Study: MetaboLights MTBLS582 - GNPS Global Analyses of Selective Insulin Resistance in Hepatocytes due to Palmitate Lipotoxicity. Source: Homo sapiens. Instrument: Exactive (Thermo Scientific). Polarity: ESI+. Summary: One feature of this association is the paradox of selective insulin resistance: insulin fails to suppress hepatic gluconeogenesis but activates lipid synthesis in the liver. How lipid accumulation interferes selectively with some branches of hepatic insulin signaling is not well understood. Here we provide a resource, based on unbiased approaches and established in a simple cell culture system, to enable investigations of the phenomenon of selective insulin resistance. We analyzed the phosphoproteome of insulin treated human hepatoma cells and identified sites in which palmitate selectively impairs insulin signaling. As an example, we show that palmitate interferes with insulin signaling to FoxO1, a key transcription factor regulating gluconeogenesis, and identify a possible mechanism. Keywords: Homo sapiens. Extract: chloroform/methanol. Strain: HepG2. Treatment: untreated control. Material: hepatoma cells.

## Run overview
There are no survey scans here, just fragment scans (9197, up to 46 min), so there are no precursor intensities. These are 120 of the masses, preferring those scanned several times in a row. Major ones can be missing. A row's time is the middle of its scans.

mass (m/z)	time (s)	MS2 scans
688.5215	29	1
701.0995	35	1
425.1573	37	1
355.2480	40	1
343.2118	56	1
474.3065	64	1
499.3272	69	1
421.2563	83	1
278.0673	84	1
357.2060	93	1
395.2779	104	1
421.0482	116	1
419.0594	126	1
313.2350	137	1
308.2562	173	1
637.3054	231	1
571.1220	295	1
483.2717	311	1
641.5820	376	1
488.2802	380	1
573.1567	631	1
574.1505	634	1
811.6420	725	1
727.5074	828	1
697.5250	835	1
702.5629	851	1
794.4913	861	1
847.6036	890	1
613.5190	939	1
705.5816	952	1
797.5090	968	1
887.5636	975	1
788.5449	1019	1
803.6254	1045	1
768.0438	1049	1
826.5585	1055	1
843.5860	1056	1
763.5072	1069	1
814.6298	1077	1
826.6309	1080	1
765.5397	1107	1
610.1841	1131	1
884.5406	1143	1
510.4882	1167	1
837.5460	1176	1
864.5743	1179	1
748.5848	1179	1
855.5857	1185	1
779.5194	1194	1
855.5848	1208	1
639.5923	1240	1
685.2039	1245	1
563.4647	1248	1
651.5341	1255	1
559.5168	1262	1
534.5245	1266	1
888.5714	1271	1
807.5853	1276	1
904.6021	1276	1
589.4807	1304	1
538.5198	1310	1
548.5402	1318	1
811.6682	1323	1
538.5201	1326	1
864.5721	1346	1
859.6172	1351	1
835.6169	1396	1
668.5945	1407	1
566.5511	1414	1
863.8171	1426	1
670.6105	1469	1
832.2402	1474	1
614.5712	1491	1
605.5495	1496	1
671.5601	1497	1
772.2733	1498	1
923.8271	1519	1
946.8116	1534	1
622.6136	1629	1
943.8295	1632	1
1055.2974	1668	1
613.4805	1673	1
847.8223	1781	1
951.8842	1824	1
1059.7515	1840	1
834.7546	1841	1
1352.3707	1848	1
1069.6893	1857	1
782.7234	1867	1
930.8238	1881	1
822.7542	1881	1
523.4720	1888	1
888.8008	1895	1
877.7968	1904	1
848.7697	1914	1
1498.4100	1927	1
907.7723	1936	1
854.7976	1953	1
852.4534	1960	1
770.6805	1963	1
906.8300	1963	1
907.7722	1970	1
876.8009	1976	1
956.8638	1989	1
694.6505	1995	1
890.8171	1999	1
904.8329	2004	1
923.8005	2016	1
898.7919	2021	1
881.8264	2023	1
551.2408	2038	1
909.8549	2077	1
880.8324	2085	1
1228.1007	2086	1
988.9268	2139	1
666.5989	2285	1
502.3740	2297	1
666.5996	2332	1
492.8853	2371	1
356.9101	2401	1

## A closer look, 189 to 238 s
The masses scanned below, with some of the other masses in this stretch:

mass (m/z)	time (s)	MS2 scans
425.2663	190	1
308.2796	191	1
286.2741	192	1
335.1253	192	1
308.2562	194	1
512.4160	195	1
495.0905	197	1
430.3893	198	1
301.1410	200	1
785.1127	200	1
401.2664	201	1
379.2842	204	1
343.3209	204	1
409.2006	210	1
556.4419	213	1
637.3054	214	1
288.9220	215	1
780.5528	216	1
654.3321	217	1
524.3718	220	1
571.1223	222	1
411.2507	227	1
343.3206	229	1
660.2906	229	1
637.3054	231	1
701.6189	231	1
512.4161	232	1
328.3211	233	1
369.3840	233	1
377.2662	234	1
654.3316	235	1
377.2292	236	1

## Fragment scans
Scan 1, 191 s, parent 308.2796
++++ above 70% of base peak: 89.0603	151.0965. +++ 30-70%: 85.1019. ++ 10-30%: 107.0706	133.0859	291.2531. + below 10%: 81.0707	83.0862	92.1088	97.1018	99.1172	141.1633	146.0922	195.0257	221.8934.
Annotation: Tentatively 2-[2-(2-decoxyethoxy)ethoxy]ethanol, CCCCCCCCCCOCCOCCOCCO or a related isomer (C16H34O4, [M+NH4]+). Class: Organooxygen compounds.
Annotated peaks: 83.0862 C6H11+; 85.1019 C6H13+; 99.1172 C7H15+; 107.0706 C4H11O3+; 151.0965 C6H15O4+
Structure candidates for C16H34O4 [M+NH4]+, most likely first: 2-[2-(2-decoxyethoxy)ethoxy]ethanol, CCCCCCCCCCOCCOCCOCCO 44%; 2-[2-[2-(8-methylnonoxy)ethoxy]ethoxy]ethanol, CC(C)CCCCCCCOCCOCCOCCO 11%; none of these 45%

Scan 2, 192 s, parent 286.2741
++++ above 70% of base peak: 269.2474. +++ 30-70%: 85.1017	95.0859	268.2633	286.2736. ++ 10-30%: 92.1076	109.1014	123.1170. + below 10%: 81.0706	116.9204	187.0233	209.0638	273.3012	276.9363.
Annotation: Composition C17H36NO2+; not identified further.

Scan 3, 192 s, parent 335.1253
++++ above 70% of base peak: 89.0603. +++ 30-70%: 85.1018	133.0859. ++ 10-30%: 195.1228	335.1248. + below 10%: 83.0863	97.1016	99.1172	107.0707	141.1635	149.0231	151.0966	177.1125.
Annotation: Tentatively c1cc(OCC2CO2)ccc1Cc1ccc(OCC2CO2)cc1 or a related isomer (C19H20O4, [M+Na]+). Class: Benzene and substituted derivatives. Another ion of the same compound would help confirm this.
Annotated peaks: 83.0863 C6H11+; 85.1018 C6H13+; 107.0707 C4H11O3+; 149.0231 C8H5O3+; 335.1248 C19H20NaO4+ (precursor)

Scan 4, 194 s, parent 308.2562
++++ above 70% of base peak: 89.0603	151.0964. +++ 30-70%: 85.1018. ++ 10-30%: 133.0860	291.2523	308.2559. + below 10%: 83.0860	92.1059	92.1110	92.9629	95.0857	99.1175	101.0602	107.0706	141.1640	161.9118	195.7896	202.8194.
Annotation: Likely Pentadecanoyl Ethanolamide, CCCCCCCCCCCCCCC(=O)NCCO or a close isomer (C17H35NO2, [M+Na]+). Class: Organonitrogen compounds. Another ion of the same compound would help confirm this.
Annotated peaks: 85.1018 C6H13+; 308.2559 C17H35NNaO2+ (precursor)

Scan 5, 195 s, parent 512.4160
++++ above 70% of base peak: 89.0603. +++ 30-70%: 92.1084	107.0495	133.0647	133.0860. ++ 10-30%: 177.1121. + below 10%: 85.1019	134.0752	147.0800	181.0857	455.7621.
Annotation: Best ion formula, uncertain: C26H58NO8+. This spectrum alone may not be enough to confirm it.
Annotated peaks: 85.1019 C6H13+; 89.0603 C4H9O2+; 107.0495 C7H7O+; 133.0647 C9H9O+; 133.0860 C6H13O3+; 147.0800 C10H11O+; 177.1121 C8H17O4+; 181.0857 C10H13O3+
Structure candidates for C26H54O8 [M+NH4]+, most likely first: Dodecylheptaglycol, CCCCCCCCCCCCOCCOCCOCCOCCOCCOCCOCCO 45%; none of these 55%

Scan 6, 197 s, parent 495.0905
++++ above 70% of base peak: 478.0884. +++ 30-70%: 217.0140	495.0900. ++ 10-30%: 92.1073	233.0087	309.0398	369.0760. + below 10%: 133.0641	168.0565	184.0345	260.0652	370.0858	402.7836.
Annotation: Not annotated.

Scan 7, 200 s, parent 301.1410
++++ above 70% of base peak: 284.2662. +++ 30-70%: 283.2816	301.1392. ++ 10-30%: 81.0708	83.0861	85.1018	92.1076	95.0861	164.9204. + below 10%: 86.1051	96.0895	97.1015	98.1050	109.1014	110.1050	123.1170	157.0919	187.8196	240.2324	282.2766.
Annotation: By mass alone: 109.1014 C8H13+, 97.1015 C7H13+, 95.0861 C7H11+, 85.1018 C6H13+, 83.0861 C6H11+.

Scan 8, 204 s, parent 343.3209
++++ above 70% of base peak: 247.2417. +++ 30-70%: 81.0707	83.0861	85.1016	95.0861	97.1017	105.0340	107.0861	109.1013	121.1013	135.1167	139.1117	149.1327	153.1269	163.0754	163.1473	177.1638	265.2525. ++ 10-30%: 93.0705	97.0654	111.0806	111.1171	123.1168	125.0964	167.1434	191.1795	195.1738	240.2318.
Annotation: C21H43O3+; most likely C21H42O3 as [M+H]+. No structure assigned. Class: Fatty Acyls.
Annotated peaks: 81.0707 C6H9+; 83.0861 C6H11+; 85.1016 C6H13+; 93.0705 C7H9+; 95.0861 C7H11+; 97.0654 C6H9O+; 97.1017 C7H13+; 107.0861 C8H11+; 109.1013 C8H13+; 111.0806 C7H11O+; 111.1171 C8H15+; 121.1013 C9H13+; 123.1168 C9H15+; 125.0964 C8H13O+; 135.1167 C10H15+; 139.1117 C9H15O+; 149.1327 C11H17+; 167.1434 C11H19O+; 177.1638 C13H21+

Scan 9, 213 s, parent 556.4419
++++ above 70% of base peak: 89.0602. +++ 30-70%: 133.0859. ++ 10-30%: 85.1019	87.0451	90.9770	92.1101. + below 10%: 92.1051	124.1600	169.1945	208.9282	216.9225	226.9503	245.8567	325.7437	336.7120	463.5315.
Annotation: Tentatively Octaethylene glycol monododecyl ether, CCCCCCCCCCCCOCCOCCOCCOCCOCCOCCOCCOCCO or a related isomer (C28H58O9, [M+NH4]+). Class: Organooxygen compounds.
Annotated peaks: 85.1019 C6H13+; 87.0451 C4H7O2+; 89.0602 C4H9O2+; 133.0859 C6H13O3+

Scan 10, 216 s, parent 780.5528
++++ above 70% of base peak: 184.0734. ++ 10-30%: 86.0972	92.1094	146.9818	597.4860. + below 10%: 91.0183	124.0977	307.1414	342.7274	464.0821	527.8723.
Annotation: Best ion formula, uncertain: C44H79NO8P+. This spectrum alone may not be enough to confirm it.
Annotated peaks: 86.0972 C5H12N+; 184.0734 C5H15NO4P+; 597.4860 C32H70O7P+

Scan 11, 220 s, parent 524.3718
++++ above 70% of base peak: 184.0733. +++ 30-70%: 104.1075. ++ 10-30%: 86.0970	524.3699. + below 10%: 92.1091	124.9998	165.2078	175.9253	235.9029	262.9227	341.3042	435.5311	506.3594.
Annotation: Fragments are those of a lysophosphatidylcholine. Mass fits LPC 18:0, C26H54NO7P, as [M+H]+. Branching and the place of the chain on the backbone are not determined.
Annotated peaks: 86.0970 C5H12N+; 104.1075 C5H14NO+; 124.9998 C2H6O4P+; 184.0733 C5H15NO4P+; 524.3699 C26H55NO7P+ (precursor)

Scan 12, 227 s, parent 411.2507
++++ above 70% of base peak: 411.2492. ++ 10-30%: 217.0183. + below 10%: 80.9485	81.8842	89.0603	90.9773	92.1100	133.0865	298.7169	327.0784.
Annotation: By mass alone: 133.0865 C6H13O3+, 89.0603 C4H9O2+.

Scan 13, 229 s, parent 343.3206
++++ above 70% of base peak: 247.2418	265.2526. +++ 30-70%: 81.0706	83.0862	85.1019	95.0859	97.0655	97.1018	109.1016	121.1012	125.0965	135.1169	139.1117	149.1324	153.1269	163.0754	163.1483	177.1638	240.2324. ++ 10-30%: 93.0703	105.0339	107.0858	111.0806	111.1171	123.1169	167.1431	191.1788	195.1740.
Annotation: C21H43O3+; most likely C21H42O3 as [M+H]+. No structure assigned. Class: Fatty Acyls.
Annotated peaks: 81.0706 C6H9+; 83.0862 C6H11+; 85.1019 C6H13+; 93.0703 C7H9+; 95.0859 C7H11+; 97.0655 C6H9O+; 97.1018 C7H13+; 107.0858 C8H11+; 109.1016 C8H13+; 111.0806 C7H11O+; 111.1171 C8H15+; 121.1012 C9H13+; 123.1169 C9H15+; 125.0965 C8H13O+; 135.1169 C10H15+; 139.1117 C9H15O+; 149.1324 C11H17+; 163.1483 C12H19+; 167.1431 C11H19O+; 177.1638 C13H21+; 265.2526 C18H33O+

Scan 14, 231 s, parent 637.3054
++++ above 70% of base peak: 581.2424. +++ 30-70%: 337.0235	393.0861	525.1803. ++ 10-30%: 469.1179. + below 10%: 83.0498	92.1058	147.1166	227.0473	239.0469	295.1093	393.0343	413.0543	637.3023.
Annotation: Best ion formula, uncertain: C33H51O8P2+.

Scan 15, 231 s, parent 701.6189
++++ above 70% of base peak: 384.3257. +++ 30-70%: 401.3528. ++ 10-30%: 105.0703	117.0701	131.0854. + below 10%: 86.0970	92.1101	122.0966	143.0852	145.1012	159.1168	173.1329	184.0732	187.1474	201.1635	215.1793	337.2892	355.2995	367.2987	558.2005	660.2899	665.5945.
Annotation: Best ion formula, uncertain: C44H81N2O4+. Class: Fatty Acyls.
Annotated peaks: 105.0703 C8H9+; 117.0701 C9H9+; 131.0854 C10H11+; 145.1012 C11H13+
Structure candidates for C44H80N2O4 [M+H]+, most likely first: CCCCCCC(O)CCCCCCCCCCC(=O)NCc1cccc(CNC(=O)CCCCCCCCCCC(O)CCCCCC)c1 33%; none of these 67%

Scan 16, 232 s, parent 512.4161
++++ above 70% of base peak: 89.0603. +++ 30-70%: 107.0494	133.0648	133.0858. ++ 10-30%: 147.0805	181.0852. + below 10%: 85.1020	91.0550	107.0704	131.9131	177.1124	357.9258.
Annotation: Best ion formula, uncertain: C26H58NO8+. This spectrum alone may not be enough to confirm it.
Annotated peaks: 85.1020 C6H13+; 89.0603 C4H9O2+; 91.0550 C7H7+; 107.0494 C7H7O+; 107.0704 C4H11O3+; 133.0648 C9H9O+; 133.0858 C6H13O3+; 147.0805 C10H11O+; 177.1124 C8H17O4+
Structure candidates for C26H54O8 [M+NH4]+, most likely first: Dodecylheptaglycol, CCCCCCCCCCCCOCCOCCOCCOCCOCCOCCOCCO 45%; none of these 55%

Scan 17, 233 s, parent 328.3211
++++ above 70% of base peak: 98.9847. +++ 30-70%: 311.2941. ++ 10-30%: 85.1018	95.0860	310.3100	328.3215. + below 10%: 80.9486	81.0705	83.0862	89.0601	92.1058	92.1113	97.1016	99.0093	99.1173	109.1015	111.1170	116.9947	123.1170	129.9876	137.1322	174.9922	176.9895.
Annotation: Composition C20H42NO2+; not identified further.

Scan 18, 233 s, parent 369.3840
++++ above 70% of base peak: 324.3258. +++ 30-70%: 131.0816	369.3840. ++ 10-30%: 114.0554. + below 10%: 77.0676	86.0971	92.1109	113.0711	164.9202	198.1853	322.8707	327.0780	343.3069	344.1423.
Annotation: Composition C23H49N2O+; not identified further.

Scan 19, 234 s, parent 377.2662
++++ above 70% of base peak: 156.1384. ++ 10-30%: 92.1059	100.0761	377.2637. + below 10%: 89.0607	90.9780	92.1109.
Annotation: By mass alone: 156.1384 C9H18NO+, 100.0761 C5H10NO+.

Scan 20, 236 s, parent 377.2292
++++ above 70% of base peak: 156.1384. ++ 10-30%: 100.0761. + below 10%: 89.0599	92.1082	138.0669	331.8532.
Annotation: By mass alone: 156.1384 C9H18NO+, 100.0761 C5H10NO+.

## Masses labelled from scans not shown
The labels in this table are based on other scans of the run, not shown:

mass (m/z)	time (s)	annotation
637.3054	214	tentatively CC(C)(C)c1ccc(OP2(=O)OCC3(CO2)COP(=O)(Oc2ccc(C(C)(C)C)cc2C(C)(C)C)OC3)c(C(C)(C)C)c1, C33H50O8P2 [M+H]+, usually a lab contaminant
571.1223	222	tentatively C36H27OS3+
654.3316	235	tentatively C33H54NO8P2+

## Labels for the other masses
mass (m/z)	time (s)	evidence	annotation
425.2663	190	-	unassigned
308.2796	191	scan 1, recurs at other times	tentatively 2-[2-(2-decoxyethoxy)ethoxy]ethanol or an isomer, C16H34O4 [M+NH4]+, usually a lab contaminant (perhaps background, or a peak's tail)
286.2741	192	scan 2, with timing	probably [M+H]+ of the molecule that gives 308.2562 (likely Pentadecanoyl Ethanolamide or an isomer)
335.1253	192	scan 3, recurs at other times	tentatively c1cc(OCC2CO2)ccc1Cc1ccc(OCC2CO2)cc1 or an isomer, C19H20O4 [M+Na]+, usually a lab contaminant (perhaps background, or a peak's tail)
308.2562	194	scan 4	likely Pentadecanoyl Ethanolamide or an isomer, C17H35NO2 [M+Na]+
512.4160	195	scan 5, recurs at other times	tentatively C26H58NO8+ (perhaps background, or a peak's tail)
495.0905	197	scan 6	unassigned
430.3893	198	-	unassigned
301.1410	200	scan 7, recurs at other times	unassigned (perhaps background, or a peak's tail)
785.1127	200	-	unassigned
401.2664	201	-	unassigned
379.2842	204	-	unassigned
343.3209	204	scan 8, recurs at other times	probably C21H42O3 [M+H]+ (perhaps background, or a peak's tail)
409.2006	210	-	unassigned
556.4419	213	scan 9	tentatively Octaethylene glycol monododecyl ether or an isomer, C28H58O9 [M+NH4]+, usually a lab contaminant
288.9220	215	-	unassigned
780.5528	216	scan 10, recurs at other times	tentatively C44H79NO8P+ (perhaps background, or a peak's tail)
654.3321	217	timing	probably [M+NH4]+ of the molecule that gives 637.3054 (C33H50O8P2), usually a lab contaminant
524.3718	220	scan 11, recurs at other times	LPC 18:0, C26H54NO7P [M+H]+ (perhaps background, or a peak's tail)
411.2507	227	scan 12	unassigned
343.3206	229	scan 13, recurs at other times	probably C21H42O3 [M+H]+ (perhaps background, or a peak's tail)
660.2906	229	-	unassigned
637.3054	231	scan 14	tentatively C33H51O8P2+
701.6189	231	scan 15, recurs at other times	tentatively C44H81N2O4+ (perhaps background, or a peak's tail)
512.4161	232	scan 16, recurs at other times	tentatively C26H58NO8+ (perhaps background, or a peak's tail)
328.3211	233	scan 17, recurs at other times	probably C20H42NO2+ (perhaps background, or a peak's tail)
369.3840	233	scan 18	probably C23H49N2O+
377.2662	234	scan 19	unassigned
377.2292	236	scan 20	unassigned

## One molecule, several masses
- At 194 s, 2 masses probably come from one molecule, likely Pentadecanoyl Ethanolamide or an isomer (C17H35NO2): 308.2562 [M+Na]+ and 286.2741 [M+H]+.
- At 214 s, 2 masses probably come from one molecule, tentatively CC(C)(C)c1ccc(OP2(=O)OCC3(CO2)COP(=O)(Oc2ccc(C(C)(C)C)cc2C(C)(C)C)OC3)c(C(C)(C)C)c1 (C33H50O8P2), usually a lab contaminant: 637.3054 [M+H]+ and 654.3321 [M+NH4]+.